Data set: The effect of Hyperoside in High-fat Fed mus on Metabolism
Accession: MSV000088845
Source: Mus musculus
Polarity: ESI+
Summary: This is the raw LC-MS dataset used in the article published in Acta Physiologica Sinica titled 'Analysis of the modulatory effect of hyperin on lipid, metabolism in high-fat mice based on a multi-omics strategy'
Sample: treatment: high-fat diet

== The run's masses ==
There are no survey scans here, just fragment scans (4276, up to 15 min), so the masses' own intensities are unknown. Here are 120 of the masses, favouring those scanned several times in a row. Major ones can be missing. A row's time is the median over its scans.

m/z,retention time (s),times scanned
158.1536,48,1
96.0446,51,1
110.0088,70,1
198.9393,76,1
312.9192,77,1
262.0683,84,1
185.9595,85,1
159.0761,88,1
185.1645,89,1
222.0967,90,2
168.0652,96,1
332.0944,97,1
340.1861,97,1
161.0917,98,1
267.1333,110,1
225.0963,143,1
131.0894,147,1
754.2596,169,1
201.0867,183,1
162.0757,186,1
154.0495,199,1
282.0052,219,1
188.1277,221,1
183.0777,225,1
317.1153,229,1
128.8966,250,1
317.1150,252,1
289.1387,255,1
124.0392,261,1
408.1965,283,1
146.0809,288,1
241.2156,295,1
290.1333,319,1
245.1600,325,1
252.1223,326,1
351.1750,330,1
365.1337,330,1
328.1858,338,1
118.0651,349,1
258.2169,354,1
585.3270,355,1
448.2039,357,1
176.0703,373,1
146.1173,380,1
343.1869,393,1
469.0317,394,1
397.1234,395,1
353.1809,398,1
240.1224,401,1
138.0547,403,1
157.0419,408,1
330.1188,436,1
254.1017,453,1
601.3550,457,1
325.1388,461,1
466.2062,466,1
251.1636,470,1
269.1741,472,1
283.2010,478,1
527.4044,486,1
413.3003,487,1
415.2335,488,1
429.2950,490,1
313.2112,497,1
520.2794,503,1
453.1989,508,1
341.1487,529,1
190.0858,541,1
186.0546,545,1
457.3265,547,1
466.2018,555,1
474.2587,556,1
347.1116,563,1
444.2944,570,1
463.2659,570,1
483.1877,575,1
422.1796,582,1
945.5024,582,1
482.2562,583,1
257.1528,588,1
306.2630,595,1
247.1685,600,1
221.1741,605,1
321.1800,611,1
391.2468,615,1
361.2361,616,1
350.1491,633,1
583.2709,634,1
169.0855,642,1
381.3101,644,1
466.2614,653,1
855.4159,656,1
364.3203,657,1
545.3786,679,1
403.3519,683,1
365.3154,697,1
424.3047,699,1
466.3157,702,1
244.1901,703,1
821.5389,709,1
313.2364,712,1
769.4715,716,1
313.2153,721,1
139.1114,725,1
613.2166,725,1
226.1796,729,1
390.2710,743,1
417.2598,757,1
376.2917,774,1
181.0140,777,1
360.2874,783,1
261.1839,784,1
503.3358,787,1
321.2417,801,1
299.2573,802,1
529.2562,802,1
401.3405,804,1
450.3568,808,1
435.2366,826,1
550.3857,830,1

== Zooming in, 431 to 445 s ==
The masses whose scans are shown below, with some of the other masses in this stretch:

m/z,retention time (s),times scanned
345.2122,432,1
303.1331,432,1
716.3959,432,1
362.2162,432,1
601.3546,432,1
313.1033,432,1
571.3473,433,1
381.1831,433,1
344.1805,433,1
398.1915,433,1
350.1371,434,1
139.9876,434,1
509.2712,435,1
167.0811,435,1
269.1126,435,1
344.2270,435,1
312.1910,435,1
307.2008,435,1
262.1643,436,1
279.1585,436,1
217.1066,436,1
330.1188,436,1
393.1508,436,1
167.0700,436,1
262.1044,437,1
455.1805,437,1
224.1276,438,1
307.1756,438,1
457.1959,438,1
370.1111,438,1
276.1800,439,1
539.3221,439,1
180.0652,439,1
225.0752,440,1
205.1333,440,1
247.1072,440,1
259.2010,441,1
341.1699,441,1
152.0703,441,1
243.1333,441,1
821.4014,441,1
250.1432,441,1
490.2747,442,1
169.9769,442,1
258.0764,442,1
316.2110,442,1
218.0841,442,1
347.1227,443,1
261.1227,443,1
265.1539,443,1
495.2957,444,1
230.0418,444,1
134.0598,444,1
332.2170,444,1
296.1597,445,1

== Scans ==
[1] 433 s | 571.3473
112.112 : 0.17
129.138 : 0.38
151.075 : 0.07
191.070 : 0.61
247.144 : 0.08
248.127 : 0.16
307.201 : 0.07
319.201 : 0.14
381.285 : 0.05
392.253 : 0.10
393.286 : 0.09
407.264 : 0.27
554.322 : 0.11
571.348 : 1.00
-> Neutral losses: NH3 to 554.322. Formula candidates: C31H47N4O6+ 0.65. Assuming C31H47N4O6+: assigned ions: 554.322 C31H44N3O6+, 407.264 C21H35N4O4+, 393.286 C21H37N4O3+, 392.253 C21H34N3O4+, 381.285 C20H37N4O3+, 319.201 C18H27N2O3+, 307.201 C17H27N2O3+, 248.127 C14H18NO3+, 247.144 C14H19N2O2+, 191.070 C11H11O3+, 151.075 C9H11O2+, 129.138 C7H17N2+, 112.112 C7H14N+.

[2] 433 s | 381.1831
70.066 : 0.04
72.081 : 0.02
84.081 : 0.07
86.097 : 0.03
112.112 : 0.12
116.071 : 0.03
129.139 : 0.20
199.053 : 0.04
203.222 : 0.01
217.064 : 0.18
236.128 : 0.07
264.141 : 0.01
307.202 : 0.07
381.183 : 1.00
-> Formula candidates: C19H29N2O4S+ 0.58. The first would be C19H28N2O4S as [M+H]+. Assuming C19H29N2O4S+: fragment formulas: 307.202 C17H27N2O3+, 236.128 C13H18NO3+, 217.064 C8H13N2O3S+, 129.139 C7H17N2+, 116.071 C5H10NO2+, 112.112 C7H14N+, 86.097 C5H12N+, 84.081 C5H10N+, 72.081 C4H10N+, 70.066 C4H8N+.

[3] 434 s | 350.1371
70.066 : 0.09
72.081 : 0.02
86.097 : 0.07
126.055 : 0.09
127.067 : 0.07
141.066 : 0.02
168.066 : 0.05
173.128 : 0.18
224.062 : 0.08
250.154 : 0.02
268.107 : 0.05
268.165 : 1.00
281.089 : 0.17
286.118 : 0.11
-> Fragments with one fitting formula: 173.128 C8H17N2O2+, 168.066 C8H10NO3+, 126.055 C6H8NO2+, 86.097 C5H12N+. Formula candidates: C13H24N3O6S+ 0.30.

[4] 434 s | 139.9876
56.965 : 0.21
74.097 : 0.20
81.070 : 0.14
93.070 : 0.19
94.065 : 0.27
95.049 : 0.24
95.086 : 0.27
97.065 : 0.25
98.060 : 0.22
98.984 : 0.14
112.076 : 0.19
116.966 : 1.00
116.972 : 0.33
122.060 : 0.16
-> Unknown.

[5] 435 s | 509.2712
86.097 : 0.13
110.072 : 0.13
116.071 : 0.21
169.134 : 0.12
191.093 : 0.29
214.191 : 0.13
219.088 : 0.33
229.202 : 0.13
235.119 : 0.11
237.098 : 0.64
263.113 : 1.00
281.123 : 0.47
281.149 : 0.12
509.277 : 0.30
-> Fragments with one fitting formula: 116.071 C5H10NO2+, 110.072 C5H8N3+, 86.097 C5H12N+.

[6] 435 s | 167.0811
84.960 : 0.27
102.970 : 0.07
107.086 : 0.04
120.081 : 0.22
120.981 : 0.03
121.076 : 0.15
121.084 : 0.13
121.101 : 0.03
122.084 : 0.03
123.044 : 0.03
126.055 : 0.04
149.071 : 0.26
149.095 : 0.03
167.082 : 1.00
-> C8H11N2O2+; most likely C8H10N2O2 as [M+H]+. No structure assigned.

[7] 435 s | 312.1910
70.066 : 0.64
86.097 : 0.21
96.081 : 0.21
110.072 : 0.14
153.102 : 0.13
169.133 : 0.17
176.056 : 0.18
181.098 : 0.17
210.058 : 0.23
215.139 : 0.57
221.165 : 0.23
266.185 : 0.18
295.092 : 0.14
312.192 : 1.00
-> C15H26N3O4+; most likely C15H25N3O4 as [M+H]+. No structure assigned. (p = 0.80).
Possible structures (probability): Pro-Thr-Ile, CCC(C)C(NC(=O)C(NC(=O)C1CCCN1)C(C)O)C(=O)O as [M+H-H2O]+: 0.06; Pro-Pro-Val, CC(C)C(NC(=O)C1CCCN1C(=O)C1CCCN1)C(=O)O as [M+H]+: 0.04; Pro-Val-Pro, CC(C)C(NC(=O)C1CCCN1)C(=O)N1CCCC1C(=O)O as [M+H]+: 0.04; something else: 0.86
Annotated peaks: 70.066 = C4H8N+; 86.097 = C5H12N+; 96.081 = C6H10N+; 110.072 = C5H8N3+; 153.102 = C8H13N2O+; 169.133 = C9H17N2O+; 181.098 = C9H13N2O2+; 215.139 = C10H19N2O3+ (C5H7NO lost); 221.165 = C13H21N2O+ (C2H5NO3 lost); 312.192 = precursor

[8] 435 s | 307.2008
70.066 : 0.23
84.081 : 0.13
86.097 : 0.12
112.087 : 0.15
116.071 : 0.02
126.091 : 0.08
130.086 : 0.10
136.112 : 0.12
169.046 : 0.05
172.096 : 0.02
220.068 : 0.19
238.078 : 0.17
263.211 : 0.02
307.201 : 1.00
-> Ion formula probably C17H27N2O3+. (p = 0.55).
Annotated peaks: 70.066 = C4H8N+; 84.081 = C5H10N+; 86.097 = C5H12N+; 116.071 = C5H10NO2+; 126.091 = C7H12NO+; 130.086 = C6H12NO2+; 136.112 = C9H14N+; 172.096 = C8H14NO3+; 307.201 = precursor

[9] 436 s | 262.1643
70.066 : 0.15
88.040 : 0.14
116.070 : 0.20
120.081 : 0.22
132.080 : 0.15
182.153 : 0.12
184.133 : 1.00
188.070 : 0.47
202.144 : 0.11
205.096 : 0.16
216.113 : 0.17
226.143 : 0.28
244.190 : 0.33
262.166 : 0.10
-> Ion formula probably C12H24NO5+. This spectrum alone may not be enough to confirm it. (p = 0.57).
Annotated peaks: 182.153 = C11H20NO+ (CH4O4 lost); 184.133 = C10H18NO2+ (C2H6O3 lost); 202.144 = C10H20NO3+ (C2H4O2 lost); 226.143 = C12H20NO3+ (2 H2O lost); 262.166 = precursor

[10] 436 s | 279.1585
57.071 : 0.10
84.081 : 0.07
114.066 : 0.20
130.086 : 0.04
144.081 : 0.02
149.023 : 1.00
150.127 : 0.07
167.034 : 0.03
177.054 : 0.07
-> C16H23O4+; most likely C16H22O4 as [M+H]+. No structure assigned. (p = 0.86).
Possible structures for C16H22O4 [M+H]+ (probability): Diisobutyl phthalate, CC(C)COC(=O)c1ccccc1C(=O)OCC(C)C: 0.23; Dibutyl phthalate, CCCCOC(=O)c1ccccc1C(=O)OCCCC: 0.15; Octyl hydrogen phthalate, CCCCCCCCOC(=O)c1ccccc1C(=O)O: 0.10; something else: 0.52
Annotated peaks: 57.071 = C4H9+; 149.023 = C8H5O3+; 177.054 = C10H9O3+

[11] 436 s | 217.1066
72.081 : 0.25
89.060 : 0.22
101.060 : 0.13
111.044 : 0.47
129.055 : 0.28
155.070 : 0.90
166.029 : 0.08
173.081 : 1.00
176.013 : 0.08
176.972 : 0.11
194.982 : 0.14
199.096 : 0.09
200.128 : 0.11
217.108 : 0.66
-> [M+H]+ of C10H16O5; a weak lead is Lactone G (AA-DEG), O=C1CCCCC(=O)OCCOCCO1 or something close to it. (p = 0.59).
Possible structures for C10H16O5 [M+H]+ (probability): Lactone G (AA-DEG), O=C1CCCCC(=O)OCCOCCO1: 0.30; something else: 0.70
Annotated peaks: 89.060 = C4H9O2+; 101.060 = C5H9O2+; 111.044 = C6H7O2+; 129.055 = C6H9O3+ (C4H8O2 lost); 155.070 = C8H11O3+ (C2H6O2 lost); 173.081 = C8H13O4+ (C2H4O lost); 199.096 = C10H15O4+ (H2O lost); 217.108 = precursor

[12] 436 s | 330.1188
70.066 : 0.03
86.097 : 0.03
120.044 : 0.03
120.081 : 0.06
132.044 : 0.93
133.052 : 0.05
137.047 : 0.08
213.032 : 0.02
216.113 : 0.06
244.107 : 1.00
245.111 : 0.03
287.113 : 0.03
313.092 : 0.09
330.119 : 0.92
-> Fragments with one fitting formula: 120.081 C8H10N+.

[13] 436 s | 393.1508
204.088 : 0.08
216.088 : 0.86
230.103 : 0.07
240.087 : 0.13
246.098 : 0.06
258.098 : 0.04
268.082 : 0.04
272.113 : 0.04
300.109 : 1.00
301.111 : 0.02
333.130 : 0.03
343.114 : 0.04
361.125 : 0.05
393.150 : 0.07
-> [M+H]+ of C16H20N6O6; best candidate, uncertain: COC(=O)NC(C(=O)OC)C(O)Cc1c(C)nc2n(C)c3nc[nH]c3c(=O)n12. (p = 0.67).
Possible structures for C16H20N6O6 [M+H]+ (probability): COC(=O)NC(C(=O)OC)C(O)Cc1c(C)nc2n(C)c3nc[nH]c3c(=O)n12: 0.67; COC(=O)NC(CC(O)c1c(C)nc2n(C)c3nc[nH]c3c(=O)n12)C(=O)OC (in silico): 0.03; something else: 0.30
Annotated peaks: 204.088 = C9H10N5O+; 216.088 = C10H10N5O+; 300.109 = C14H14N5O3+ (C2H7NO3 lost); 361.125 = C15H17N6O5+ (CH4O lost); 393.150 = precursor

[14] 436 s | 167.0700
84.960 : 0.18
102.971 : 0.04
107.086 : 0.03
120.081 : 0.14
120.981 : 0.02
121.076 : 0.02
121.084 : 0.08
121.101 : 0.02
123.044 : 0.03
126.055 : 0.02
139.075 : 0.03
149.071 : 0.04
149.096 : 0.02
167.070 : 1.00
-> Neutral losses: CO to 139.075. Fragments with one fitting formula: 126.055 C6H8NO2+, 123.044 C7H7O2+, 121.076 C7H9N2+, 107.086 C8H11+.

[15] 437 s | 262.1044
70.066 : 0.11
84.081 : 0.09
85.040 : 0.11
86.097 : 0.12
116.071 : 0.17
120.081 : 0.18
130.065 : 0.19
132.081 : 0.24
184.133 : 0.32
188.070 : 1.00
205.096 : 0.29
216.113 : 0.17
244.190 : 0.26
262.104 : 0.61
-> Fragments with one fitting formula: 132.081 C9H10N+, 120.081 C8H10N+, 116.071 C5H10NO2+, 86.097 C5H12N+, 85.040 C3H5N2O+, 84.081 C5H10N+, 70.066 C4H8N+.

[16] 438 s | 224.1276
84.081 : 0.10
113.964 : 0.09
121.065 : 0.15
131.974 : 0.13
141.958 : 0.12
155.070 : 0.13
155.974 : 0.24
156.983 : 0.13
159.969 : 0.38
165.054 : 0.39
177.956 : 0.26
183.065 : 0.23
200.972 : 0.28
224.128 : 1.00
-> Ion formula probably C12H18NO3+.

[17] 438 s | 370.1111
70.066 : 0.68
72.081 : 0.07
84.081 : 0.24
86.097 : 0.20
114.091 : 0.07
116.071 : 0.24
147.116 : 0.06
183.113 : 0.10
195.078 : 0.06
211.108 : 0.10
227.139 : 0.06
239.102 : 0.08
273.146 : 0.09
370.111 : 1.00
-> Fragments with one fitting formula: 147.116 C11H15+, 116.071 C5H10NO2+, 114.091 C6H12NO+, 86.097 C5H12N+, 84.081 C5H10N+.

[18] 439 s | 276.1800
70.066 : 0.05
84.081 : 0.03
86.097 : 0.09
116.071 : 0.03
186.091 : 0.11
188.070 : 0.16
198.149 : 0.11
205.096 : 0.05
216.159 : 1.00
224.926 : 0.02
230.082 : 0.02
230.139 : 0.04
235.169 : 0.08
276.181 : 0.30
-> C13H26NO5+; most likely C13H25NO5 as [M+H]+. No structure assigned. (p = 0.82).
Annotated peaks: 70.066 = C4H8N+; 86.097 = C5H12N+; 198.149 = C11H20NO2+ (C2H6O3 lost); 216.159 = C11H22NO3+ (C2H4O2 lost); 230.139 = C11H20NO4+ (C2H6O lost); 276.181 = precursor

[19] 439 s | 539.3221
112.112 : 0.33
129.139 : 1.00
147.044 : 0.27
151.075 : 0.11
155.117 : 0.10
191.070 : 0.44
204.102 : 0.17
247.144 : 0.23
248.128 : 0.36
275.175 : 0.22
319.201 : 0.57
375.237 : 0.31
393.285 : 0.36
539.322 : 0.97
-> C30H43N4O5+; most likely C30H42N4O5 as [M+H]+. No structure assigned. (p = 0.97).
Possible structures for C30H42N4O5 [M+H]+ (probability): COc1ccc(C=CC(=O)N2CCCCNCCCNC(c3ccc(O)cc3)CC(=O)NCCC2)cc1OC (in silico): 0.13; something else: 0.87
Annotated peaks: 112.112 = C7H14N+; 129.139 = C7H17N2+; 147.044 = C9H7O2+; 151.075 = C9H11O2+; 155.117 = C8H15N2O+; 191.070 = C11H11O3+; 204.102 = C12H14NO2+; 247.144 = C14H19N2O2+; 248.128 = C14H18NO3+; 275.175 = C16H23N2O2+; 319.201 = C18H27N2O3+; 393.285 = C21H37N4O3+; 539.322 = precursor

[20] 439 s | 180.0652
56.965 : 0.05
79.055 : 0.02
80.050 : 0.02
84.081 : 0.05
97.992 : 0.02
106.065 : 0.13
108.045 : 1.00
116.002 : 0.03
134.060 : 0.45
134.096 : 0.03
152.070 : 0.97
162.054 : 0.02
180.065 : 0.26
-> The ion is C9H10NO3+. (p = 1.00).
Possible structures (probability): 2-[2-formyl-5-(hydroxymethyl)pyrrol-1-yl]propanoic acid, CC(C(=O)O)n1c(C=O)ccc1CO as [M+H-H2O]+ (in silico): 0.17; CC1C(=O)OCc2ccc(C=O)n21 as [M+H]+: 0.04; something else: 0.79
Annotated peaks: 106.065 = C7H8N+ (C2H2O3 lost); 108.045 = C6H6NO+ (C3H4O2 lost); 134.060 = C8H8NO+ (CH2O2 lost); 152.070 = C8H10NO2+ (CO lost); 180.065 = precursor

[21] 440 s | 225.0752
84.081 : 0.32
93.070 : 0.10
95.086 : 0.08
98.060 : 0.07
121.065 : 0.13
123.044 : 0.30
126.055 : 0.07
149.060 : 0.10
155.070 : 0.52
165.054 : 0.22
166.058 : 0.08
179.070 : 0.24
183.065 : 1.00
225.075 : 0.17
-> Neutral losses: C2H2O to 183.065, CH2O2 to 179.070, C2H4O2 to 165.054. Fragments with one fitting formula: 155.070 C8H11O3+, 123.044 C7H7O2+, 121.065 C8H9O+, 95.086 C7H11+, 93.070 C7H9+.

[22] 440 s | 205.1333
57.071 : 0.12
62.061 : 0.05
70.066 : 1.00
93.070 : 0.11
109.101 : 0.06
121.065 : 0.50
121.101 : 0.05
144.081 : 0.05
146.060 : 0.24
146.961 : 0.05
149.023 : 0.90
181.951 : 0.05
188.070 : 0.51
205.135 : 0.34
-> Ion formula probably C12H17N2O+. (p = 0.66).
Annotated peaks: 57.071 = C4H9+; 62.061 = C2H8NO+; 70.066 = C4H8N+; 93.070 = C7H9+; 109.101 = C8H13+ (C4H4N2O lost); 121.065 = C8H9O+ (C4H8N2 lost); 121.101 = C9H13+ (C3H4N2O lost); 144.081 = C10H10N+ (C2H7NO lost); 146.060 = C9H8NO+ (C3H9N lost); 205.135 = precursor

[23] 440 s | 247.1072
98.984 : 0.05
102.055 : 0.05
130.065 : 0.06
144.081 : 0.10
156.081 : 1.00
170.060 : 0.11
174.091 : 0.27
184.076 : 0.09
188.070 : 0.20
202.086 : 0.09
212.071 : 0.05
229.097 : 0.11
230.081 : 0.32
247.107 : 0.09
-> C13H15N2O3+; most likely C13H14N2O3 as [M+H]+. No structure assigned. (p = 0.94).
Possible structures for C13H14N2O3 [M+H]+ (probability): O=C(O)C1Cc2c([nH]c3ccccc23)C(CO)N1: 0.43; 2-amino-5-(1H-indol-3-yl)-4-oxopentanoic acid, NC(CC(=O)Cc1c[nH]c2ccccc12)C(=O)O: 0.04; something else: 0.53
Annotated peaks: 102.055 = C4H8NO2+; 130.065 = C9H8N+; 144.081 = C10H10N+; 156.081 = C11H10N+ (C2H5NO3 lost); 170.060 = C11H8NO+ (C2H7NO2 lost); 174.091 = C11H12NO+ (C2H3NO2 lost); 184.076 = C12H10NO+ (CH5NO2 lost); 188.070 = C11H10NO2+ (C2H5NO lost); 202.086 = C12H12NO2+ (CH3NO lost); 212.071 = C13H10NO2+ (H2O + NH3 lost); 229.097 = C13H13N2O2+ (H2O lost); 230.081 = C13H12NO3+ (NH3 lost); 247.107 = precursor

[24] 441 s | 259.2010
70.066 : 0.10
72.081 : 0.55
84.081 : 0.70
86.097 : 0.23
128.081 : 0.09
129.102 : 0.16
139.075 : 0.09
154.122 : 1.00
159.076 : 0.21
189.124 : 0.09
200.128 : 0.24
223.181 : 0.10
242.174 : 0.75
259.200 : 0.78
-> C13H27N2O3+; most likely C13H26N2O3 as [M+H]+. No structure assigned. (p = 0.91).
Possible structures for C13H26N2O3 [M+H]+ (probability): NCCCCNC(=O)CCCCCCCC(=O)O (in silico): 0.20; NCCCCCNC(=O)CCCCCCC(=O)O (in silico): 0.03; something else: 0.77
Annotated peaks: 70.066 = C4H8N+; 72.081 = C4H10N+; 84.081 = C5H10N+; 86.097 = C5H12N+; 129.102 = C6H13N2O+; 139.075 = C8H11O2+; 154.122 = C9H16NO+; 159.076 = C6H11N2O3+; 189.124 = C8H17N2O3+ (C5H10 lost); 200.128 = C10H18NO3+ (C3H9N lost); 223.181 = C13H23N2O+ (2 H2O lost); 242.174 = C13H24NO3+ (NH3 lost); 259.200 = precursor

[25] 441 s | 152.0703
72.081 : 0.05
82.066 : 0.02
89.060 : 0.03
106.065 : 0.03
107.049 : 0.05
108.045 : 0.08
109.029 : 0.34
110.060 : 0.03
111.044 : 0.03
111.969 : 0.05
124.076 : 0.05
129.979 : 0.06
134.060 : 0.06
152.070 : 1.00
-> The ion is C8H10NO2+. May be an in-source fragment. (p = 0.97).
Annotated peaks: 82.066 = C5H8N+ (C3H2O2 lost); 106.065 = C7H8N+ (CH2O2 lost); 107.049 = C7H7O+ (CH3NO lost); 108.045 = C6H6NO+ (C2H4O lost); 109.029 = C6H5O2+ (C2H5N lost); 110.060 = C6H8NO+ (C2H2O lost); 111.044 = C6H7O2+ (C2H3N lost); 124.076 = C7H10NO+ (CO lost); 134.060 = C8H8NO+ (H2O lost); 152.070 = precursor

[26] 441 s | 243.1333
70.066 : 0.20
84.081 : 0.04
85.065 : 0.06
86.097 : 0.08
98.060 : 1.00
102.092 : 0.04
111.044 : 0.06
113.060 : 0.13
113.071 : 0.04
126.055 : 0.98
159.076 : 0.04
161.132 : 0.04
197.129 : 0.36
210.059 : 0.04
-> C11H19N2O4+; most likely C11H18N2O4 as [M+H]+. No structure assigned. (p = 0.95).
Possible structures for C11H18N2O4 [M+H]+ (probability): CC(C)C(NC(=O)CN1CCCC1=O)C(=O)O: 0.08; CC(C)C(NC(=O)C1CCCN1C=O)C(=O)O (in silico): 0.05; something else: 0.87
Annotated peaks: 70.066 = C4H8N+; 84.081 = C5H10N+; 85.065 = C5H9O+; 86.097 = C5H12N+; 98.060 = C5H8NO+; 111.044 = C6H7O2+; 113.060 = C6H9O2+; 126.055 = C6H8NO2+; 159.076 = C6H11N2O3+ (C5H8O lost); 197.129 = C10H17N2O2+ (CH2O2 lost)

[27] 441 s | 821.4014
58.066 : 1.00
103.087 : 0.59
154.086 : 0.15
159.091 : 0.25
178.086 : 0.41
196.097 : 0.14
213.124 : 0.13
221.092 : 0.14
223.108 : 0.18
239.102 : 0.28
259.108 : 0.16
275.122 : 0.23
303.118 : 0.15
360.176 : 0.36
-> Fragments with one fitting formula: 159.091 C10H11N2+, 154.086 C8H12NO2+, 103.087 C4H11N2O+.

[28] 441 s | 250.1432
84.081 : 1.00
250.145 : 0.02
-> The ion is C14H20NO3+. (p = 0.96).
Annotated peaks: 84.081 = C5H10N+; 250.145 = precursor

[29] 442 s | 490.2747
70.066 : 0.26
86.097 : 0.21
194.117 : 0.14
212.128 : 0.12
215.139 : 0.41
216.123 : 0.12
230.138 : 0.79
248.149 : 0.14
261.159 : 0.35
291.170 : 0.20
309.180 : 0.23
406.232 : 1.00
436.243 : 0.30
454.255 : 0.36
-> C22H40N3O9+; most likely C22H39N3O9 as [M+H]+. No structure assigned. (p = 0.77).
Annotated peaks: 70.066 = C4H8N+; 86.097 = C5H12N+; 194.117 = C11H16NO2+; 212.128 = C11H18NO3+; 215.139 = C10H19N2O3+; 216.123 = C10H18NO4+; 230.138 = C11H20NO4+; 248.149 = C11H22NO5+; 261.159 = C15H21N2O2+; 309.180 = C16H25N2O4+; 436.243 = C22H34N3O6+ (3 H2O lost); 454.255 = C22H36N3O7+ (2 H2O lost)

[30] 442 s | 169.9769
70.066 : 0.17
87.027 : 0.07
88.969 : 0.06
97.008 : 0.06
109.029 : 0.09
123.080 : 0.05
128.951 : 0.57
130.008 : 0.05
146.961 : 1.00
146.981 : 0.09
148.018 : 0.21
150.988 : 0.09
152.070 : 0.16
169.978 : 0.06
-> Probably not a sample metabolite as such: iron adduct ion, FeC4H6N2O2+. (p = 0.77)

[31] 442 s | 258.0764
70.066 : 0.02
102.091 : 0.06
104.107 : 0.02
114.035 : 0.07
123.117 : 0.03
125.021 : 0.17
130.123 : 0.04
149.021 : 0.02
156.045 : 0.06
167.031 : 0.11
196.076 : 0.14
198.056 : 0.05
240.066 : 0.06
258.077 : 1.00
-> Ion formula probably C9H17NNaO4S+. (p = 0.77).
Possible structures for C9H17NO4S [M+Na]+ (probability): 2-(3-carboxypropylamino)-4-methylsulfanylbutanoic acid, CSCCC(NCCCC(=O)O)C(=O)O: 0.06; 5-[[(1S)-1-carboxy-3-sulfanylpropyl]amino]pentanoic acid, O=C(O)CCCCNC(CCS)C(=O)O: 0.05; something else: 0.89
Annotated peaks: 70.066 = C4H8N+; 102.091 = C5H12NO+; 104.107 = C5H14NO+; 123.117 = C9H15+; 125.021 = C4H6NaO3+; 130.123 = C7H16NO+; 156.045 = C5H11NNaOS+; 167.031 = C6H8NaO4+ (C3H9NS lost); 196.076 = C8H15NNaOS+ (CH2O3 lost); 198.056 = C7H13NNaO2S+ (C2H4O2 lost); 240.066 = C9H15NNaO3S+ (H2O lost); 258.077 = precursor

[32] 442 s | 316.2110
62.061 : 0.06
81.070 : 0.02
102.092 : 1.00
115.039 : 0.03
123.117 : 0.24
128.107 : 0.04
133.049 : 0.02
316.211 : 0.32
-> C16H30NO5+; most likely C16H29NO5 as [M+H]+. No structure assigned. (p = 0.91). Class: Fatty Acyls.
Possible structures for C16H29NO5 [M+H]+ (probability): COC(=O)CCC(=O)OCCN1C(C)(C)CC(O)CC1(C)C: 0.11; CC1(C)CC(OC(=O)CCCC(=O)O)CC(C)(C)N1CCO (in silico): 0.03; COC(=O)CCC(=O)OC1CC(C)(C)N(CCO)C(C)(C)C1 (in silico): 0.03; something else: 0.83
Annotated peaks: 62.061 = C2H8NO+; 102.092 = C5H12NO+; 123.117 = C9H15+; 316.211 = precursor

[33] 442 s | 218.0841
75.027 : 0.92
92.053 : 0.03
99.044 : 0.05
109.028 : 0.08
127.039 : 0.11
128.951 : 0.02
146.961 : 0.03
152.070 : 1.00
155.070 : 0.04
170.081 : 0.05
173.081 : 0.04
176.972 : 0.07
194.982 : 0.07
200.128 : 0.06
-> C9H16NO3S+; most likely C9H15NO3S as [M+H]+. No structure assigned. (p = 0.94).
Possible structures for C9H15NO3S [M+H]+ (probability): CSCCNC(=O)C(C)=C(C)C(=O)O: 0.07; CSCCNC(=O)CC=CCC(=O)O (in silico): 0.06; something else: 0.87
Annotated peaks: 75.027 = C3H7S+; 99.044 = C5H7O2+; 109.028 = C6H5O2+; 127.039 = C6H7O3+ (C3H9NS lost); 152.070 = C8H10NO2+; 155.070 = C8H11O3+ (CH5NS lost); 170.081 = C8H12NO3+ (CH4S lost)

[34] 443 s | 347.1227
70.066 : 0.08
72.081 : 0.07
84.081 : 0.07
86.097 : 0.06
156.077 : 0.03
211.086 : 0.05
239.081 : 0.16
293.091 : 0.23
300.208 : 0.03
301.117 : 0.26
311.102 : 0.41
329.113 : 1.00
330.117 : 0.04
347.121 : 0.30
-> C17H19N2O6+; most likely C17H18N2O6 as [M+H]+. No structure assigned. (p = 0.97).
Possible structures for C17H18N2O6 [M+H]+ (probability): O=C(O)c1cc2c([nH]c3ccccc32)c(C(O)CC(O)C(O)CO)n1 (in silico): 0.13; O=C(O)C(O)CC(O)C(O)C(O)c1nccc2c1[nH]c1ccccc12 (in silico): 0.04; something else: 0.83
Annotated peaks: 70.066 = C4H8N+; 72.081 = C4H10N+; 84.081 = C5H10N+; 86.097 = C5H12N+; 211.086 = C13H11N2O+; 239.081 = C14H11N2O2+; 301.117 = C16H17N2O4+ (CH2O2 lost); 311.102 = C17H15N2O4+ (2 H2O lost); 329.113 = C17H17N2O5+ (H2O lost); 347.121 = precursor

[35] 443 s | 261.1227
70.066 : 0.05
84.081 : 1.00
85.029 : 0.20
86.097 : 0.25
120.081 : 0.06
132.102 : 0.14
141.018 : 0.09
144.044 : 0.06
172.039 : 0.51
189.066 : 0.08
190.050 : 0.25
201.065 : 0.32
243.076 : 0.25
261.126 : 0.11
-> C14H17N2O3+; most likely C14H16N2O3 as [M+H]+. No structure assigned. (p = 0.86).
Annotated peaks: 70.066 = C4H8N+; 84.081 = C5H10N+; 85.029 = C4H5O2+; 86.097 = C5H12N+; 120.081 = C8H10N+; 144.044 = C9H6NO+; 172.039 = C10H6NO2+ (C4H11NO lost); 189.066 = C10H9N2O2+ (C4H8O lost); 190.050 = C10H8NO3+ (C4H9N lost); 201.065 = C11H9N2O2+ (C3H8O lost); 261.126 = precursor

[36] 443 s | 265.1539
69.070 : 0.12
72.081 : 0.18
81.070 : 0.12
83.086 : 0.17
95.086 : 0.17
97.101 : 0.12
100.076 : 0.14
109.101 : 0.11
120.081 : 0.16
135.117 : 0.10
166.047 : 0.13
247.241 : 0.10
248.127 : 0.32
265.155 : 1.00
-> C14H21N2O3+; most likely C14H20N2O3 as [M+H]+. No structure assigned. (p = 0.82).
Annotated peaks: 69.070 = C5H9+; 72.081 = C4H10N+; 81.070 = C6H9+; 83.086 = C6H11+; 95.086 = C7H11+; 97.101 = C7H13+; 100.076 = C5H10NO+; 109.101 = C8H13+; 120.081 = C8H10N+; 135.117 = C10H15+; 248.127 = C14H18NO3+ (NH3 lost); 265.155 = precursor

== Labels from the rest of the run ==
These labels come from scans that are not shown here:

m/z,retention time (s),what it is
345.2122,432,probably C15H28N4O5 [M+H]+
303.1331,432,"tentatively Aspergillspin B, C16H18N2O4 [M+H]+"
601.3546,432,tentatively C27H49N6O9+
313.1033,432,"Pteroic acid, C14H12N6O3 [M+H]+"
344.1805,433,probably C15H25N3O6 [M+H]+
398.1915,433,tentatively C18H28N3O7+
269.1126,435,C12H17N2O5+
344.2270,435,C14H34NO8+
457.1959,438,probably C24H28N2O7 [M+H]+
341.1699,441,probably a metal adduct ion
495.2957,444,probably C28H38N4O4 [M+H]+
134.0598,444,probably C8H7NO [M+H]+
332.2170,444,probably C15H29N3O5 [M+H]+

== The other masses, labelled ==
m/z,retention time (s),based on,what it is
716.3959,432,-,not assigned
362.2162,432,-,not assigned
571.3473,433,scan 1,not assigned
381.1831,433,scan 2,not assigned
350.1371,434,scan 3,not assigned
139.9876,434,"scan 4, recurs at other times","not assigned (perhaps background, or a peak's tail)"
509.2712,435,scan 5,not assigned
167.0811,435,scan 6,probably C8H10N2O2 [M+H]+
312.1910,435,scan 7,probably C15H25N3O4 [M+H]+
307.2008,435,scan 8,tentatively C17H27N2O3+
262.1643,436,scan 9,tentatively C12H24NO5+
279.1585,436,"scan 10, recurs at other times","probably C16H22O4 [M+H]+ (perhaps background, or a peak's tail)"
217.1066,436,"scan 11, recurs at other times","tentatively Lactone G (AA-DEG) or an isomer, C10H16O5 [M+H]+, usually a lab contaminant (perhaps background, or a peak's tail)"
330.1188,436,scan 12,not assigned
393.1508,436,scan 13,"tentatively COC(=O)NC(C(=O)OC)C(O)Cc1c(C)nc2n(C)c3nc[nH]c3c(=O)n12, C16H20N6O6 [M+H]+"
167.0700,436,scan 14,not assigned
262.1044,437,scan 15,not assigned
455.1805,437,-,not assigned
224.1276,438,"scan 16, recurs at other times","tentatively C12H18NO3+ (perhaps background, or a peak's tail)"
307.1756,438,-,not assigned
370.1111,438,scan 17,not assigned
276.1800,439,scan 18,probably C13H25NO5 [M+H]+
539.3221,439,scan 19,probably C30H42N4O5 [M+H]+
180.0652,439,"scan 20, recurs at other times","C9H10NO3+ (perhaps background, or a peak's tail)"
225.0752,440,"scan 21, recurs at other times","not assigned (perhaps background, or a peak's tail)"
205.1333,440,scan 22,tentatively C12H17N2O+
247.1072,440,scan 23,probably C13H14N2O3 [M+H]+
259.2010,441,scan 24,probably C13H26N2O3 [M+H]+
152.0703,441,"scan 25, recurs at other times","C8H10NO2+ (perhaps background, or a peak's tail)"
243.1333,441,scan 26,probably C11H18N2O4 [M+H]+
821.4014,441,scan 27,not assigned
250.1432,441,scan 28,C14H20NO3+
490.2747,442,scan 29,probably C22H39N3O9 [M+H]+
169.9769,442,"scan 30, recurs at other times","probably an iron adduct ion (perhaps background, or a peak's tail)"
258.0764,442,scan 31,tentatively C9H17NNaO4S+
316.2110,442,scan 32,probably C16H29NO5 [M+H]+
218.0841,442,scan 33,probably C9H15NO3S [M+H]+
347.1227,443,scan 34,probably C17H18N2O6 [M+H]+
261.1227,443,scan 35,probably C14H16N2O3 [M+H]+
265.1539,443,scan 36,probably C14H20N2O3 [M+H]+
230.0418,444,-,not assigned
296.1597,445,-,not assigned